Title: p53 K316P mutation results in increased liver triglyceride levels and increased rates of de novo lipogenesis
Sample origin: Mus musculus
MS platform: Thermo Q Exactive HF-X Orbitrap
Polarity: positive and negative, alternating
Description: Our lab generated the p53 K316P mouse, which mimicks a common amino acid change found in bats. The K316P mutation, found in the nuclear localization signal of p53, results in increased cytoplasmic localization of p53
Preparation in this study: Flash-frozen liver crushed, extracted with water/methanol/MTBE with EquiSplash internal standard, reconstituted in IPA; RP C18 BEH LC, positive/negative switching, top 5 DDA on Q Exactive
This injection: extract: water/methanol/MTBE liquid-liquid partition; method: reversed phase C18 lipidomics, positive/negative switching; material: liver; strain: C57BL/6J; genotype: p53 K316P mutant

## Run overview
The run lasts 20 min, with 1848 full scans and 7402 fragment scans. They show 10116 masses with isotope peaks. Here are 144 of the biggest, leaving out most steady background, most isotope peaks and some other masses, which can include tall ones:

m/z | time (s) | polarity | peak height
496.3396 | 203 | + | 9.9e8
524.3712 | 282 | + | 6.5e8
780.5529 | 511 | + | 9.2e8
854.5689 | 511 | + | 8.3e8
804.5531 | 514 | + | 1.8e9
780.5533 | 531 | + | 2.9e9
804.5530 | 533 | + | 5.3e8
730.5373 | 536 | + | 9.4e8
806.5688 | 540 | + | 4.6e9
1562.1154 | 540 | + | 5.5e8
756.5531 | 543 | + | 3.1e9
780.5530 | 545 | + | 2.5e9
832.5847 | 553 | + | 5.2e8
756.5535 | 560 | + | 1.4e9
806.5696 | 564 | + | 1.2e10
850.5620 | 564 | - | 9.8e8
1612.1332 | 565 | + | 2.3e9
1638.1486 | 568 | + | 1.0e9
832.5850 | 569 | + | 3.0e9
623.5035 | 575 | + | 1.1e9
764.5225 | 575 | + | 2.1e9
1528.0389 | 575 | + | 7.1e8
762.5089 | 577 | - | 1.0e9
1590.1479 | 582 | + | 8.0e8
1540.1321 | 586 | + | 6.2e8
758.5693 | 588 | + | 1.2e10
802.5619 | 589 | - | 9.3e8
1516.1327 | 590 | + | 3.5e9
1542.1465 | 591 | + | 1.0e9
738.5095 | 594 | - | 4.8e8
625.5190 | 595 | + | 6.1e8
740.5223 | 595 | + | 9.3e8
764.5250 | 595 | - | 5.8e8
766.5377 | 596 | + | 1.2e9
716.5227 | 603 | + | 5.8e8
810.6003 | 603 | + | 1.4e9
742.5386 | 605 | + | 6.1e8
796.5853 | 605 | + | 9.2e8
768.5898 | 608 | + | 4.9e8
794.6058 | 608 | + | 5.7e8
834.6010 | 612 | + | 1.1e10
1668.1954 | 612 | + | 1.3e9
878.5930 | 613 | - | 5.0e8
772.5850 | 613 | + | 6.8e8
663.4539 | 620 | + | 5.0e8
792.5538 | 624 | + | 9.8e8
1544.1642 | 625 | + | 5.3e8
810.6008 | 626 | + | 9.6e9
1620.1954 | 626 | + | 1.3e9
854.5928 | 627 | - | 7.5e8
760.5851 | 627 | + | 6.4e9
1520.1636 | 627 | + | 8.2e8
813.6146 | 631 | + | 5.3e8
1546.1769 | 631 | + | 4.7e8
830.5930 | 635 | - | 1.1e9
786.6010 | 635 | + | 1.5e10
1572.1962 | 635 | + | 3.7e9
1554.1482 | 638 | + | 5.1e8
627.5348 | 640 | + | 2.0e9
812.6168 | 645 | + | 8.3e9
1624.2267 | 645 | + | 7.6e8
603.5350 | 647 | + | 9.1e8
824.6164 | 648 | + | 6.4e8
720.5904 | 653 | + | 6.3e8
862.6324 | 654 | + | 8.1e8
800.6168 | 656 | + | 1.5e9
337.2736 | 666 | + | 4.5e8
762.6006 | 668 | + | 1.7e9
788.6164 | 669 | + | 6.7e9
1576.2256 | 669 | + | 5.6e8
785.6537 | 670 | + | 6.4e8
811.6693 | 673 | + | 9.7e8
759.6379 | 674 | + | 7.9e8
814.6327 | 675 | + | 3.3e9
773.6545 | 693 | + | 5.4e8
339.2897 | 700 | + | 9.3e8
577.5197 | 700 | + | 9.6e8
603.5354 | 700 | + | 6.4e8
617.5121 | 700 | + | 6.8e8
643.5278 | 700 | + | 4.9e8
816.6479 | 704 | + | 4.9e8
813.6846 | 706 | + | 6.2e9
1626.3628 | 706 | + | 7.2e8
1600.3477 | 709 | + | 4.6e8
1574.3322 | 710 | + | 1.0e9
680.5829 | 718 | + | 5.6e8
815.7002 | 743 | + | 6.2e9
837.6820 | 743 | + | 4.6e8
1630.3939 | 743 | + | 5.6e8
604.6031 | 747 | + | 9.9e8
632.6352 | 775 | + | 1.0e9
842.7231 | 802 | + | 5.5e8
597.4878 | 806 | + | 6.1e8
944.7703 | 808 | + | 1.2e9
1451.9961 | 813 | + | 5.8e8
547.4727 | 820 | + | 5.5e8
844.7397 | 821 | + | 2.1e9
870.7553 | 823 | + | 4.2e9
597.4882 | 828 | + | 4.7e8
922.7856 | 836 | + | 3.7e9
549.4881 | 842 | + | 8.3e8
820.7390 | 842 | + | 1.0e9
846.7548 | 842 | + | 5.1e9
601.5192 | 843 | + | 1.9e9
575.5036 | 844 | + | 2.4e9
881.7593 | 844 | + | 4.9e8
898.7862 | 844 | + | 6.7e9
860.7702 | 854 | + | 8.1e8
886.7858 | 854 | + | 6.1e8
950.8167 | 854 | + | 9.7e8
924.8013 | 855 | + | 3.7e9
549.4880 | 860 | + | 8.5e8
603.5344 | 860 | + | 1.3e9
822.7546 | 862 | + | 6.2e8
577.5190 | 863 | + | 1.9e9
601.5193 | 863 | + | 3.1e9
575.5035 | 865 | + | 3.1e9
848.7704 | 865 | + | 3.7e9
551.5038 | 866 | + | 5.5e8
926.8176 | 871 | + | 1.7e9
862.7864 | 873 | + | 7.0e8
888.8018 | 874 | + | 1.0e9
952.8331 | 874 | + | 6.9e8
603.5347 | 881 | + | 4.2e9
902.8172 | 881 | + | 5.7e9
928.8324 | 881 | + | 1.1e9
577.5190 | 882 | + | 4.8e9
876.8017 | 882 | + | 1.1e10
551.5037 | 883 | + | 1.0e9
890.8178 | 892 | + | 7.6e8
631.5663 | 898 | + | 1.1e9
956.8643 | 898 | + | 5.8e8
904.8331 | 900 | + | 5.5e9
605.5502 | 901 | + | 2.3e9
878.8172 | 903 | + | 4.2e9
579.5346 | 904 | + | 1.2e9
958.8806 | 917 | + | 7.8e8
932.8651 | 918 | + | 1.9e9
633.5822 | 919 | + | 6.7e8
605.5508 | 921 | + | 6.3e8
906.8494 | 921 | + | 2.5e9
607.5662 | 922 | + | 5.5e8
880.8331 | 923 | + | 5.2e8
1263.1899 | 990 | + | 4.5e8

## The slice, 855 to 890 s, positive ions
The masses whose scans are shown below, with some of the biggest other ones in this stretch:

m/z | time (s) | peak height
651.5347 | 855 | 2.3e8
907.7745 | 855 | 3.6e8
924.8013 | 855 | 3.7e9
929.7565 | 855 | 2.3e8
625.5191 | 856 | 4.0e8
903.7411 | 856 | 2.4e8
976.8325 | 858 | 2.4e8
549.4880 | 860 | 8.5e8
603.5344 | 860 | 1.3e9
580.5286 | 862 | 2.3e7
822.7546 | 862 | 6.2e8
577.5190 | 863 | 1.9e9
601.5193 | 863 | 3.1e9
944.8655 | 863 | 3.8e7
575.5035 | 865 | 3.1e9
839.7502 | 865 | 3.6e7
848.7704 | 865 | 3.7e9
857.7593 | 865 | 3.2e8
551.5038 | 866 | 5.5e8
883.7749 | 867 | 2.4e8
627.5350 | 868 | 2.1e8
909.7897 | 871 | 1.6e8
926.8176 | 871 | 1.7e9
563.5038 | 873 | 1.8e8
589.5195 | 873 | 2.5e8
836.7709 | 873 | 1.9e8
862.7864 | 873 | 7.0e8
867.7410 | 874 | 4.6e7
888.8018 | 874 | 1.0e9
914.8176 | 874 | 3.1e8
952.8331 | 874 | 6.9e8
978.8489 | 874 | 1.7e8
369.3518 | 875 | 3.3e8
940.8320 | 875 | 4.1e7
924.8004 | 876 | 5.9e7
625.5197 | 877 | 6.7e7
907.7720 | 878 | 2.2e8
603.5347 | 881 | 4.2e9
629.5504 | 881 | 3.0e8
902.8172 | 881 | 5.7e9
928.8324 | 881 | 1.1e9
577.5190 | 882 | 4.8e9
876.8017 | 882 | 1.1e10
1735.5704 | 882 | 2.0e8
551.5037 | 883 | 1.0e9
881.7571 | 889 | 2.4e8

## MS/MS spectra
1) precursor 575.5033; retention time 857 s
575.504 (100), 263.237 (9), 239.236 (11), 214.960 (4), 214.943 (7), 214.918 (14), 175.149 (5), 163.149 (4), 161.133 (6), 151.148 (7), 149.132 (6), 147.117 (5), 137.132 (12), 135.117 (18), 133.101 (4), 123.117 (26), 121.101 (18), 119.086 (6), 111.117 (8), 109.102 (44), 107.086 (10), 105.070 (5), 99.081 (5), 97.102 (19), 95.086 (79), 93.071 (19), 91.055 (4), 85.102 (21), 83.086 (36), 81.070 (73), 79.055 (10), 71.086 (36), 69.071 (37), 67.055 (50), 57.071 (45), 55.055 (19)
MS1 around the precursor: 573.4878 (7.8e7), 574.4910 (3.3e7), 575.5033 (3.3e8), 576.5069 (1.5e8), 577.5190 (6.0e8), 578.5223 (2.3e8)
Ion formula C37H67O4+; adduct and structure open. Likely class: Glycerolipids.
Peaks:
  575.504 C37H67O4+ (precursor)
  263.237 C18H31O+
  175.149 C13H19+
  163.149 C12H19+
  161.133 C12H17+
  151.148 C11H19+
  149.132 C11H17+
  147.117 C11H15+
  137.132 C10H17+
  135.117 C10H15+
  133.101 C10H13+
  123.117 C9H15+
  121.101 C9H13+
  119.086 C9H11+
  111.117 C8H15+
  109.102 C8H13+
  107.086 C8H11+
  105.070 C8H9+
  99.081 C6H11O+
  97.102 C7H13+
  95.086 C7H11+
  93.071 C7H9+
  91.055 C7H7+
  85.102 C6H13+
  83.086 C6H11+
  81.070 C6H9+
  79.055 C6H7+
  71.086 C5H11+
  69.071 C5H9+
  67.055 C5H7+
  57.071 C4H9+
  55.055 C4H7+

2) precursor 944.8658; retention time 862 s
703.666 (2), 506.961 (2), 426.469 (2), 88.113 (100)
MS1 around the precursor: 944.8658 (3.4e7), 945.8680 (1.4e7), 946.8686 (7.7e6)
Ion formula probably C60H114NO6+.

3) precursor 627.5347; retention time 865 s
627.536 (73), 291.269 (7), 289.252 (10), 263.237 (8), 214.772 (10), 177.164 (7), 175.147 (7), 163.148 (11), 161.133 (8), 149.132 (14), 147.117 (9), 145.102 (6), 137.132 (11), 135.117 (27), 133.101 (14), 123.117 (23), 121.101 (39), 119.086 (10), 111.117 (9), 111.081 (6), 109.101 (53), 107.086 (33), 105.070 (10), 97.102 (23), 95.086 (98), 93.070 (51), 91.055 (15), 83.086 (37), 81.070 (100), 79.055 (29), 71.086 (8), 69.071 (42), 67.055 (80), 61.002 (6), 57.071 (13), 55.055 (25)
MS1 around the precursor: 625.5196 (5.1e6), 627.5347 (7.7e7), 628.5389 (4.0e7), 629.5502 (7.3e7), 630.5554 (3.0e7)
Ion formula probably C41H71O4+. Likely class: Glycerolipids.
Peaks:
  627.536 C41H71O4+ (precursor)
  291.269 C20H35O+
  263.237 C18H31O+
  177.164 C13H21+
  163.148 C12H19+
  161.133 C12H17+
  149.132 C11H17+
  147.117 C11H15+
  145.102 C11H13+
  137.132 C10H17+
  135.117 C10H15+
  133.101 C10H13+
  123.117 C9H15+
  121.101 C9H13+
  119.086 C9H11+
  111.117 C8H15+
  111.081 C7H11O+
  109.101 C8H13+
  107.086 C8H11+
  105.070 C8H9+
  97.102 C7H13+
  95.086 C7H11+
  93.070 C7H9+
  91.055 C7H7+
  83.086 C6H11+
  81.070 C6H9+
  79.055 C6H7+
  71.086 C5H11+
  69.071 C5H9+
  67.055 C5H7+
  57.071 C4H9+
  55.055 C4H7+

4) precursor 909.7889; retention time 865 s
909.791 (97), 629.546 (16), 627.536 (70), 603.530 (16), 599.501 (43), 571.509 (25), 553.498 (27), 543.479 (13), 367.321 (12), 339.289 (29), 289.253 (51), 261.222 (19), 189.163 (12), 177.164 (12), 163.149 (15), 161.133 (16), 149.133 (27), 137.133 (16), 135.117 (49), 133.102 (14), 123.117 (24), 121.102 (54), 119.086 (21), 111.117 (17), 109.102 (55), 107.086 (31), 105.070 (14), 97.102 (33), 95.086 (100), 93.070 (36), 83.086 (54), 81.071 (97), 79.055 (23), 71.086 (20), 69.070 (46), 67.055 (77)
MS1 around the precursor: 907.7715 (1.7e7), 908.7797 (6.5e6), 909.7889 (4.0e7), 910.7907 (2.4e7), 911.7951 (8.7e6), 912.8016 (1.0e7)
Ion formula probably C59H105O6+.
Peaks:
  909.791 C59H105O6+ (precursor)
  627.536 C41H71O4+
  571.509 C38H67O3+
  553.498 C38H65O2+
  543.479 C36H63O3+
  367.321 C23H43O3+
  289.253 C20H33O+
  261.222 C18H29O+
  177.164 C13H21+
  163.149 C12H19+
  161.133 C12H17+
  149.133 C11H17+
  137.133 C10H17+
  135.117 C10H15+
  133.102 C10H13+
  123.117 C9H15+
  121.102 C9H13+
  119.086 C9H11+
  111.117 C8H15+
  109.102 C8H13+
  107.086 C8H11+
  105.070 C8H9+
  97.102 C7H13+
  95.086 C7H11+
  93.070 C7H9+
  83.086 C6H11+
  81.071 C6H9+
  79.055 C6H7+
  71.086 C5H11+
  69.070 C5H9+
  67.055 C5H7+

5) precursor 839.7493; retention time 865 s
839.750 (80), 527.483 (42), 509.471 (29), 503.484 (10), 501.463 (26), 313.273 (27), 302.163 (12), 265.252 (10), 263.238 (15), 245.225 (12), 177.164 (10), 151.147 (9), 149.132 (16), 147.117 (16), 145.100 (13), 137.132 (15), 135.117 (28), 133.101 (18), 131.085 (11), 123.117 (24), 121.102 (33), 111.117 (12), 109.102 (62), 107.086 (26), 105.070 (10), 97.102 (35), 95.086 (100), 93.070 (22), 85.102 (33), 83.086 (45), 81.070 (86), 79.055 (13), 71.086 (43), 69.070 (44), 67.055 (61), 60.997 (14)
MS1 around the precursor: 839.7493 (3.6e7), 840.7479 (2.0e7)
Ion formula probably C55H99O5+.
Peaks:
  839.750 C55H99O5+ (precursor)
  527.483 C36H63O2+
  503.484 C34H63O2+
  263.238 C18H31O+
  177.164 C13H21+
  149.132 C11H17+
  147.117 C11H15+
  137.132 C10H17+
  135.117 C10H15+
  133.101 C10H13+
  131.085 C10H11+
  123.117 C9H15+
  121.102 C9H13+
  111.117 C8H15+
  109.102 C8H13+
  107.086 C8H11+
  105.070 C8H9+
  97.102 C7H13+
  95.086 C7H11+
  93.070 C7H9+
  85.102 C6H13+
  83.086 C6H11+
  81.070 C6H9+
  79.055 C6H7+
  71.086 C5H11+
  69.070 C5H9+
  67.055 C5H7+

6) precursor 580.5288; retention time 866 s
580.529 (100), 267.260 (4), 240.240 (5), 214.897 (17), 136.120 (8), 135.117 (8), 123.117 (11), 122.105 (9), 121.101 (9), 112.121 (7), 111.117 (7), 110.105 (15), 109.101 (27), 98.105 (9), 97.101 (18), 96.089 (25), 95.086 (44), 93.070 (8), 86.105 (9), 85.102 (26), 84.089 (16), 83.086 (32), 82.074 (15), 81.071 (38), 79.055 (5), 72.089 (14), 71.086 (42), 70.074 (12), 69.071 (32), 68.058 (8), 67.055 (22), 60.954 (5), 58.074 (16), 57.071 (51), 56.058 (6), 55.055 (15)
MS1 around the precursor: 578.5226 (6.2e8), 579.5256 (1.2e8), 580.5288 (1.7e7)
Ion formula probably C36H70NO4+. This ion alone may not settle the call.
Peaks:
  580.529 C36H70NO4+ (precursor)
  135.117 C10H15+
  123.117 C9H15+
  121.101 C9H13+
  111.117 C8H15+
  109.101 C8H13+
  97.101 C7H13+
  95.086 C7H11+
  93.070 C7H9+
  85.102 C6H13+
  83.086 C6H11+
  81.071 C6H9+
  79.055 C6H7+
  71.086 C5H11+
  69.071 C5H9+
  67.055 C5H7+
  57.071 C4H9+
  55.055 C4H7+

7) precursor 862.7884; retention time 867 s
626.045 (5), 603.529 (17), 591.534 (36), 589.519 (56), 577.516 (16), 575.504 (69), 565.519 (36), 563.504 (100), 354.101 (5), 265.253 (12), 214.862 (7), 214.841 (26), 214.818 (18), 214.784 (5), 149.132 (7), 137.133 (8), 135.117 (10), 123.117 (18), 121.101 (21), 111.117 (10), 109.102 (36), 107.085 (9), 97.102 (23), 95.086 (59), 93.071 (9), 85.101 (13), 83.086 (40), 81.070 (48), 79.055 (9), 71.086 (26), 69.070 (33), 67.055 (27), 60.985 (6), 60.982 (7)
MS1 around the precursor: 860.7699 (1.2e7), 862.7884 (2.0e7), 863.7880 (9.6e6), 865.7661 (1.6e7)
Lipid: TG 51:2 (C54H100O6, [M+NH4]+).
Peaks:
  575.504 C37H67O4+
  565.519 C36H69O4+
  563.504 C36H67O4+
  265.253 C18H33O+
  149.132 C11H17+
  137.133 C10H17+
  135.117 C10H15+
  123.117 C9H15+
  121.101 C9H13+
  111.117 C8H15+
  109.102 C8H13+
  107.085 C8H11+
  97.102 C7H13+
  95.086 C7H11+
  93.071 C7H9+
  85.101 C6H13+
  83.086 C6H11+
  81.070 C6H9+
  79.055 C6H7+
  71.086 C5H11+
  69.070 C5H9+
  67.055 C5H7+

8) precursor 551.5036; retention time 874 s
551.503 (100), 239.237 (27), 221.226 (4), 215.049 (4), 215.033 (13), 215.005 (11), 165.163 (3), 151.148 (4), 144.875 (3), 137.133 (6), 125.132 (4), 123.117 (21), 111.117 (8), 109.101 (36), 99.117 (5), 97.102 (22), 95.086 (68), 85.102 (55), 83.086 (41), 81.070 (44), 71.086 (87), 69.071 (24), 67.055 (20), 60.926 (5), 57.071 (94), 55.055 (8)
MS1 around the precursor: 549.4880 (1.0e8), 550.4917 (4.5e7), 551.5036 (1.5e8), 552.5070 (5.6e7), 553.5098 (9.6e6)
Ion formula C35H67O4+; adduct and structure open. Likely class: Glycerolipids.
Peaks:
  551.503 C35H67O4+ (precursor)
  239.237 C16H31O+
  221.226 C16H29+
  151.148 C11H19+
  137.133 C10H17+
  123.117 C9H15+
  111.117 C8H15+
  109.101 C8H13+
  99.117 C7H15+
  97.102 C7H13+
  95.086 C7H11+
  85.102 C6H13+
  83.086 C6H11+
  81.070 C6H9+
  71.086 C5H11+
  69.071 C5H9+
  67.055 C5H7+
  57.071 C4H9+
  55.055 C4H7+

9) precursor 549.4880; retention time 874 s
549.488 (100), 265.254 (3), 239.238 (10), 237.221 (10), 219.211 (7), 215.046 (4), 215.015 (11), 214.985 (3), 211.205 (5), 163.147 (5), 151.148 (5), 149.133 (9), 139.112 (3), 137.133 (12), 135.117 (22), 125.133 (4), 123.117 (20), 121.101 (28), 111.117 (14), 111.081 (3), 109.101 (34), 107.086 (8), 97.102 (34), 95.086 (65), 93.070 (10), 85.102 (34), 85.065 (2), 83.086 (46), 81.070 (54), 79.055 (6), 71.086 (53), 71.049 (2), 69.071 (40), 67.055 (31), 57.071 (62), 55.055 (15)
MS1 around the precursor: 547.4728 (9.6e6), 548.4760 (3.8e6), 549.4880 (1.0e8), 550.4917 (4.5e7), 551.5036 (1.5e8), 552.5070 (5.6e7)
Ion formula C35H65O4+; adduct and structure open. Likely class: Glycerolipids.
Peaks:
  549.488 C35H65O4+ (precursor)
  265.254 C18H33O+
  239.238 C16H31O+
  237.221 C16H29O+
  219.211 C16H27+
  211.205 C14H27O+
  151.148 C11H19+
  149.133 C11H17+
  139.112 C9H15O+
  137.133 C10H17+
  135.117 C10H15+
  125.133 C9H17+
  123.117 C9H15+
  121.101 C9H13+
  111.117 C8H15+
  111.081 C7H11O+
  109.101 C8H13+
  107.086 C8H11+
  97.102 C7H13+
  95.086 C7H11+
  93.070 C7H9+
  85.102 C6H13+
  83.086 C6H11+
  81.070 C6H9+
  79.055 C6H7+
  71.086 C5H11+
  69.071 C5H9+
  67.055 C5H7+
  57.071 C4H9+
  55.055 C4H7+

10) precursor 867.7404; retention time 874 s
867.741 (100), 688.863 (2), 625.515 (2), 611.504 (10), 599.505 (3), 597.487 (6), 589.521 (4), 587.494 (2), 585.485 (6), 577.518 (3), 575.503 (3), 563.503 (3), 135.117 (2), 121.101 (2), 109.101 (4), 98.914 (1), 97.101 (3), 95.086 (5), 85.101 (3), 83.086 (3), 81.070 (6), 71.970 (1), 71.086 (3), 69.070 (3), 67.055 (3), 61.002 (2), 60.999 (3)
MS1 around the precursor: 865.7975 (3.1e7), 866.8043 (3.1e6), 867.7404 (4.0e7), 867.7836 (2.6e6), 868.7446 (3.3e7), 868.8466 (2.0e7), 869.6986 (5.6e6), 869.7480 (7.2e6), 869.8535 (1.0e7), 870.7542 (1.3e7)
Elutes with scan 7, and the two masses fit one molecule, C54H100O6, as [M+NH4]+ there and [M+Na]+ here. So this ion is probably C54H100NaO6+.
Peaks:
  867.741 C54H100NaO6+ (precursor)
  611.504 C38H68NaO4+
  597.487 C37H66NaO4+
  585.485 C36H66NaO4+
  577.518 C35H70NaO4+
  575.503 C35H68NaO4+
  135.117 C10H15+
  121.101 C9H13+
  109.101 C8H13+
  97.101 C7H13+
  95.086 C7H11+
  85.101 C6H13+
  83.086 C6H11+
  81.070 C6H9+
  71.086 C5H11+
  69.070 C5H9+
  67.055 C5H7+

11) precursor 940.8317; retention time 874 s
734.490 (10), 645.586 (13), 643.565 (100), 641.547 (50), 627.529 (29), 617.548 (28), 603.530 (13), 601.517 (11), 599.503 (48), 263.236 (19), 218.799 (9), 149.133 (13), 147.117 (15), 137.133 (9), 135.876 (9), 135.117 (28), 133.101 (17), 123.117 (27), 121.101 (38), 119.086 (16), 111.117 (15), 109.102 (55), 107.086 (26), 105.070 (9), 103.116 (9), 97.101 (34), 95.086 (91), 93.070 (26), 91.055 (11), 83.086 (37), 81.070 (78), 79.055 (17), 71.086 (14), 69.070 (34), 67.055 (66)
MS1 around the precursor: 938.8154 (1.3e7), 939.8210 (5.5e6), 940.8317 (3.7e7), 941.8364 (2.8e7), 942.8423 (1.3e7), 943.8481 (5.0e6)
[M+NH4]+ of TG 57:5, C60H106O6 (rule-based lipid annotation).
Peaks:
  645.586 C42H77O4+
  149.133 C11H17+
  147.117 C11H15+
  137.133 C10H17+
  135.117 C10H15+
  133.101 C10H13+
  123.117 C9H15+
  121.101 C9H13+
  119.086 C9H11+
  111.117 C8H15+
  109.102 C8H13+
  107.086 C8H11+
  105.070 C8H9+
  97.101 C7H13+
  95.086 C7H11+
  93.070 C7H9+
  91.055 C7H7+
  83.086 C6H11+
  81.070 C6H9+
  79.055 C6H7+
  71.086 C5H11+
  69.070 C5H9+
  67.055 C5H7+

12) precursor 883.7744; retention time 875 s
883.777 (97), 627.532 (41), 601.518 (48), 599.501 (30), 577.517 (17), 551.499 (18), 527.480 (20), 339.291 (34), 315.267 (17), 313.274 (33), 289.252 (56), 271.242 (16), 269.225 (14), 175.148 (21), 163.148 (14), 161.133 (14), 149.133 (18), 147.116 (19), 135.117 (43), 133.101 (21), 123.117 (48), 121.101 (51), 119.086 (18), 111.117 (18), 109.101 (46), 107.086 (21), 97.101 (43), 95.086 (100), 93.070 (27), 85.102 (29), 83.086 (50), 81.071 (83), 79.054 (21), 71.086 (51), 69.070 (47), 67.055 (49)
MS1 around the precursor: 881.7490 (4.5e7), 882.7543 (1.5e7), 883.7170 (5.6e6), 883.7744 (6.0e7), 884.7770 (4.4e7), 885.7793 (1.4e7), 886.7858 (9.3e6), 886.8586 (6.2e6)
C57H103O6+; most likely C57H102O6 as [M+H]+. No structure assigned. Likely class: Glycerolipids.
Peaks:
  883.777 C57H103O6+ (precursor)
  339.291 C21H39O3+
  163.148 C12H19+
  161.133 C12H17+
  149.133 C11H17+
  135.117 C10H15+
  133.101 C10H13+
  123.117 C9H15+
  121.101 C9H13+
  119.086 C9H11+
  111.117 C8H15+
  109.101 C8H13+
  107.086 C8H11+
  97.101 C7H13+
  95.086 C7H11+
  93.070 C7H9+
  85.102 C6H13+
  83.086 C6H11+
  81.071 C6H9+
  79.054 C6H7+
  71.086 C5H11+
  69.070 C5H9+
  67.055 C5H7+

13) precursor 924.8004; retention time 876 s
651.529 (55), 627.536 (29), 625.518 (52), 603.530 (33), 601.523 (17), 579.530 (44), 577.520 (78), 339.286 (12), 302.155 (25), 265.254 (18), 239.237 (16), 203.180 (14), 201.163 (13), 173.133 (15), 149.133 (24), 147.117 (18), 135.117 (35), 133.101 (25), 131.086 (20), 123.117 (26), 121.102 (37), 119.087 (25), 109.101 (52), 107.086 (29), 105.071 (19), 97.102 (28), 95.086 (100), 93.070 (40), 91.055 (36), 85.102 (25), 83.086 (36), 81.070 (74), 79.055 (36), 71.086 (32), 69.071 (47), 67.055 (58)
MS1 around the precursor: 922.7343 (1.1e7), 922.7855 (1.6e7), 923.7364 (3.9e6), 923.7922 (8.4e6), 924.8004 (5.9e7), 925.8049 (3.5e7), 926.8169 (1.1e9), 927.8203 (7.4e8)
Ion formula C59H106NO6+; adduct and structure open. Likely class: Glycerolipids.
Peaks:
  627.536 C41H71O4+
  601.523 C39H69O4+
  577.520 C37H69O4+
  302.155 C21H20NO+
  265.254 C18H33O+
  239.237 C16H31O+
  203.180 C15H23+
  173.133 C13H17+
  149.133 C11H17+
  147.117 C11H15+
  135.117 C10H15+
  133.101 C10H13+
  131.086 C10H11+
  123.117 C9H15+
  121.102 C9H13+
  119.087 C9H11+
  109.101 C8H13+
  107.086 C8H11+
  105.071 C8H9+
  97.102 C7H13+
  95.086 C7H11+
  93.070 C7H9+
  91.055 C7H7+
  85.102 C6H13+
  83.086 C6H11+
  81.070 C6H9+
  79.055 C6H7+
  71.086 C5H11+
  69.071 C5H9+
  67.055 C5H7+

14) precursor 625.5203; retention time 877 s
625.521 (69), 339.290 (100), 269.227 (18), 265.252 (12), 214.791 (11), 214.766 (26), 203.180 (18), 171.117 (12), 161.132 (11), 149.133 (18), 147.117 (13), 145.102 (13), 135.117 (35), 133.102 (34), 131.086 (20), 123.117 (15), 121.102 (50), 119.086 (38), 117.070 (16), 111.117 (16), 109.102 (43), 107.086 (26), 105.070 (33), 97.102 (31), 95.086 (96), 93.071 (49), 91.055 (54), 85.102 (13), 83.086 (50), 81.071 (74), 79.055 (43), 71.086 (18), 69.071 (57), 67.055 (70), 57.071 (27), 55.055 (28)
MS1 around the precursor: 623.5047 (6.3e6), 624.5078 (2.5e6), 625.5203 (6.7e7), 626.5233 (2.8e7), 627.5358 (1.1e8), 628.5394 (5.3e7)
C41H69O4+; most likely C41H70O5 as [M+H-H2O]+. No structure assigned. Likely class: Glycerolipids.
Peaks:
  625.521 C41H69O4+ (precursor)
  339.290 C21H39O3+
  269.227 C20H29+
  203.180 C15H23+
  171.117 C13H15+
  161.132 C12H17+
  149.133 C11H17+
  147.117 C11H15+
  145.102 C11H13+
  135.117 C10H15+
  133.102 C10H13+
  131.086 C10H11+
  123.117 C9H15+
  121.102 C9H13+
  119.086 C9H11+
  117.070 C9H9+
  111.117 C8H15+
  109.102 C8H13+
  107.086 C8H11+
  105.070 C8H9+
  97.102 C7H13+
  95.086 C7H11+
  93.071 C7H9+
  91.055 C7H7+
  85.102 C6H13+
  83.086 C6H11+
  81.071 C6H9+
  79.055 C6H7+
  71.086 C5H11+
  69.071 C5H9+
  67.055 C5H7+
  57.071 C4H9+
  55.055 C4H7+

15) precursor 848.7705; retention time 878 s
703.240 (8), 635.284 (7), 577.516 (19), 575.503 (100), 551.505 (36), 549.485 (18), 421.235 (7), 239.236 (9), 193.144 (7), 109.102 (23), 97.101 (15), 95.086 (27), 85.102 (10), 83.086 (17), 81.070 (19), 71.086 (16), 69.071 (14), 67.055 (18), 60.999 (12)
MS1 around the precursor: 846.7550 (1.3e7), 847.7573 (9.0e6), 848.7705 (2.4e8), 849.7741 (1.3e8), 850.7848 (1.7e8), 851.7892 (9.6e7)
Level 3: TG 50:2 | C53H98O6 | [M+NH4]+. Only the total of carbons and double bonds is known.
Peaks:
  551.505 C35H67O4+
  193.144 C9H21O4+
  109.102 C8H13+
  97.101 C7H13+
  95.086 C7H11+
  85.102 C6H13+
  83.086 C6H11+
  81.070 C6H9+
  71.086 C5H11+
  69.071 C5H9+
  67.055 C5H7+

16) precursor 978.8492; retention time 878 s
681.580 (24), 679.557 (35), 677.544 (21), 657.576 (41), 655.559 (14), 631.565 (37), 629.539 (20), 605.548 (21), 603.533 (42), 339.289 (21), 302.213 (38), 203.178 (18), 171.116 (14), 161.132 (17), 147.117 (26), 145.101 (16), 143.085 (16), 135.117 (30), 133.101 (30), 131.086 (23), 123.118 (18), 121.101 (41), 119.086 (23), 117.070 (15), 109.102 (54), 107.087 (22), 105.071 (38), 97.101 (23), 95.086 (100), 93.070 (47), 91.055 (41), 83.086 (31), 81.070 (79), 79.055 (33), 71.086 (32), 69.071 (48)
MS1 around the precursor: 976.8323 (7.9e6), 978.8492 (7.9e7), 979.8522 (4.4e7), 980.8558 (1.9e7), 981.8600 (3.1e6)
Ion formula C63H112NO6+; adduct and structure open. Likely class: Glycerolipids.
Peaks:
  679.557 C44H73NO4+•
  629.539 C40H71NO4+•
  339.289 C21H39O3+
  302.213 C19H28NO2+
  147.117 C11H15+
  145.101 C11H13+
  143.085 C11H11+
  135.117 C10H15+
  133.101 C10H13+
  131.086 C10H11+
  123.118 C9H15+
  121.101 C9H13+
  119.086 C9H11+
  117.070 C9H9+
  109.102 C8H13+
  107.087 C8H11+
  105.071 C8H9+
  97.101 C7H13+
  95.086 C7H11+
  93.070 C7H9+
  91.055 C7H7+
  83.086 C6H11+
  81.070 C6H9+
  79.055 C6H7+
  71.086 C5H11+
  69.071 C5H9+

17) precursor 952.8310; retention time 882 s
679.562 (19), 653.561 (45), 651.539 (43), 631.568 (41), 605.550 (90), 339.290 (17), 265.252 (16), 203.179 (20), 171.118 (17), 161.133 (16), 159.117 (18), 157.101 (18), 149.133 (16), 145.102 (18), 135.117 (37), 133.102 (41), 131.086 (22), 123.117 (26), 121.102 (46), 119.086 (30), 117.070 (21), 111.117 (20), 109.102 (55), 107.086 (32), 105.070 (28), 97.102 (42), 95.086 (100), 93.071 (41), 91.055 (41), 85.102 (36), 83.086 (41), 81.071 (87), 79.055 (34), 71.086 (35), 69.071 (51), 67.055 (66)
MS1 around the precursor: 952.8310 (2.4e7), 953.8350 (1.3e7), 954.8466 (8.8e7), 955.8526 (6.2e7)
Ion formula C61H110NO6+; adduct and structure open. Likely class: Glycerolipids.
Peaks:
  651.539 C43H71O4+
  631.568 C41H75O4+
  339.290 C21H39O3+
  203.179 C15H23+
  171.118 C13H15+
  161.133 C12H17+
  159.117 C12H15+
  149.133 C11H17+
  145.102 C11H13+
  135.117 C10H15+
  133.102 C10H13+
  131.086 C10H11+
  123.117 C9H15+
  121.102 C9H13+
  119.086 C9H11+
  117.070 C9H9+
  111.117 C8H15+
  109.102 C8H13+
  107.086 C8H11+
  105.070 C8H9+
  97.102 C7H13+
  95.086 C7H11+
  93.071 C7H9+
  91.055 C7H7+
  85.102 C6H13+
  83.086 C6H11+
  81.071 C6H9+
  79.055 C6H7+
  71.086 C5H11+
  69.071 C5H9+
  67.055 C5H7+

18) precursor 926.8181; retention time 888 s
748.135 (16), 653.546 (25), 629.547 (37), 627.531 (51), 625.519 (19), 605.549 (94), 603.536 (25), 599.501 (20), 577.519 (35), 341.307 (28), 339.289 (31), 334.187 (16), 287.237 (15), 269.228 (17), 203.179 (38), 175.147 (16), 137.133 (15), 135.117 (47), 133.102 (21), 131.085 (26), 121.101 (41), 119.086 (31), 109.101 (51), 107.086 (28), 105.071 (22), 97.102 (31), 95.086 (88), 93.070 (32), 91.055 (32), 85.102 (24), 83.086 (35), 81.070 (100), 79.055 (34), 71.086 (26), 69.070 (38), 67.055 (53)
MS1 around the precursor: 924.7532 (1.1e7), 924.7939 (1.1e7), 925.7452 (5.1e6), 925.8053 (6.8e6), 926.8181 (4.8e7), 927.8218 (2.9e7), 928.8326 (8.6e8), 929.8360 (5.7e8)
Ion formula probably C59H108NO6+.
Peaks:
  625.519 C41H69O4+
  603.536 C39H71O4+
  341.307 C21H41O3+
  287.237 C20H31O+
  269.228 C20H29+
  203.179 C15H23+
  137.133 C10H17+
  135.117 C10H15+
  133.102 C10H13+
  131.085 C10H11+
  121.101 C9H13+
  119.086 C9H11+
  109.101 C8H13+
  107.086 C8H11+
  105.071 C8H9+
  97.102 C7H13+
  95.086 C7H11+
  93.070 C7H9+
  91.055 C7H7+
  85.102 C6H13+
  83.086 C6H11+
  81.070 C6H9+
  79.055 C6H7+
  71.086 C5H11+
  69.070 C5H9+
  67.055 C5H7+

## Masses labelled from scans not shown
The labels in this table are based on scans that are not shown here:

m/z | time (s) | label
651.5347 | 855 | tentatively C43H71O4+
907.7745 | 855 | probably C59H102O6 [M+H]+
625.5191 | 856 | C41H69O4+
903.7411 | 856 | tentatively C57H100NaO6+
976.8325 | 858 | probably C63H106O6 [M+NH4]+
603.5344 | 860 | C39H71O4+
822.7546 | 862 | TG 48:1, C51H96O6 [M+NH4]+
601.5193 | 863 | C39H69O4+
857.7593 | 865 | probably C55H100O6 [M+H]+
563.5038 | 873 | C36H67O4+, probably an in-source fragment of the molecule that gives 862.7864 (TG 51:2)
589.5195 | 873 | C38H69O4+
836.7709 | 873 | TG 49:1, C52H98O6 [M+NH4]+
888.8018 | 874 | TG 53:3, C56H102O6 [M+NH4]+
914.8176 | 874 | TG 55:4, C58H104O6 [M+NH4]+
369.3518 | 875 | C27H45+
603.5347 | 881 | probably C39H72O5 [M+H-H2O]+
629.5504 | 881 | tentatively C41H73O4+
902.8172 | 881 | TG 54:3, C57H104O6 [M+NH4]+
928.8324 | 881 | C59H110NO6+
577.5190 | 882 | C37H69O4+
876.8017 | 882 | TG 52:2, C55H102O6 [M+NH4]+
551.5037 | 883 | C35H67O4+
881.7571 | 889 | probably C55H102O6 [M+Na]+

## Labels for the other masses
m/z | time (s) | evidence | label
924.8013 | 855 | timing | probably [M+NH4]+ of the molecule that gives 907.7745 (C59H102O6)
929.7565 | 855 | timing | probably [M+Na]+ of the molecule that gives 907.7745 (C59H102O6)
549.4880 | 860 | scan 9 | C35H65O4+
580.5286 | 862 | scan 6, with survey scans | probably an isotope peak of 577.5190, and not the ion that its scan alone suggests
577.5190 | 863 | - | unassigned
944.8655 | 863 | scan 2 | tentatively C60H114NO6+
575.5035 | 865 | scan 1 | C37H67O4+
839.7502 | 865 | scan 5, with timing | probably [M+H-H2O]+ of the molecule that gives 857.7593 (C55H100O6)
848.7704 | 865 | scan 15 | TG 50:2, C53H98O6 [M+NH4]+
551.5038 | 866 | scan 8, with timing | C35H67O4+, probably an in-source fragment of the molecule that gives 848.7704 (TG 50:2)
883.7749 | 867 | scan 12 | probably C57H102O6 [M+H]+
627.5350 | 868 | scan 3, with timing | C41H71O4+, probably an in-source fragment of the molecule that gives 909.7897 (tentatively C59H105O6+)
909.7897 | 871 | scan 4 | tentatively C59H105O6+
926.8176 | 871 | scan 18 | tentatively C59H108NO6+
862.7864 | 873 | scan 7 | TG 51:2, C54H100O6 [M+NH4]+
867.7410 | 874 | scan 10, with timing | probably [M+Na]+ of the molecule that gives 862.7864 (TG 51:2)
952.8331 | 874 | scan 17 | C61H110NO6+
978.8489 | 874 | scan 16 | C63H112NO6+
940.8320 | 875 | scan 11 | TG 57:5, C60H106O6 [M+NH4]+
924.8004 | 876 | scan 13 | C59H106NO6+
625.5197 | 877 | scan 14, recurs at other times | probably C41H70O5 [M+H-H2O]+ (perhaps background, or a peak's tail)
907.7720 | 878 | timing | probably [M+Na]+ of the molecule that gives 902.8172 (TG 54:3)
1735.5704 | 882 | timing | probably [2M+NH4]+ of the molecule that gives 876.8017 (TG 52:2)

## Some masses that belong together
- At 855 s, 3 masses probably come from one molecule, C59H102O6: 907.7745 [M+H]+, 929.7565 [M+Na]+ and 924.8013 [M+NH4]+.
- At 865 s, 2 masses probably come from one molecule, TG 50:2 (C53H98O6): 848.7704 [M+NH4]+ and 551.5038 fragment.
- At 865 s, 2 masses probably come from one molecule, C55H100O6: 857.7593 [M+H]+ and 839.7502 [M+H-H2O]+.
- At 873 s, 3 masses probably come from one molecule, TG 51:2 (C54H100O6): 862.7864 [M+NH4]+, 867.7410 [M+Na]+ and 563.5038 fragment.
- At 881 s, 2 masses probably come from one molecule, TG 54:3 (C57H104O6): 902.8172 [M+NH4]+ and 907.7720 [M+Na]+.
- At 882 s, 2 masses probably come from one molecule, TG 52:2 (C55H102O6): 876.8017 [M+NH4]+ and 1735.5704 [2M+NH4]+.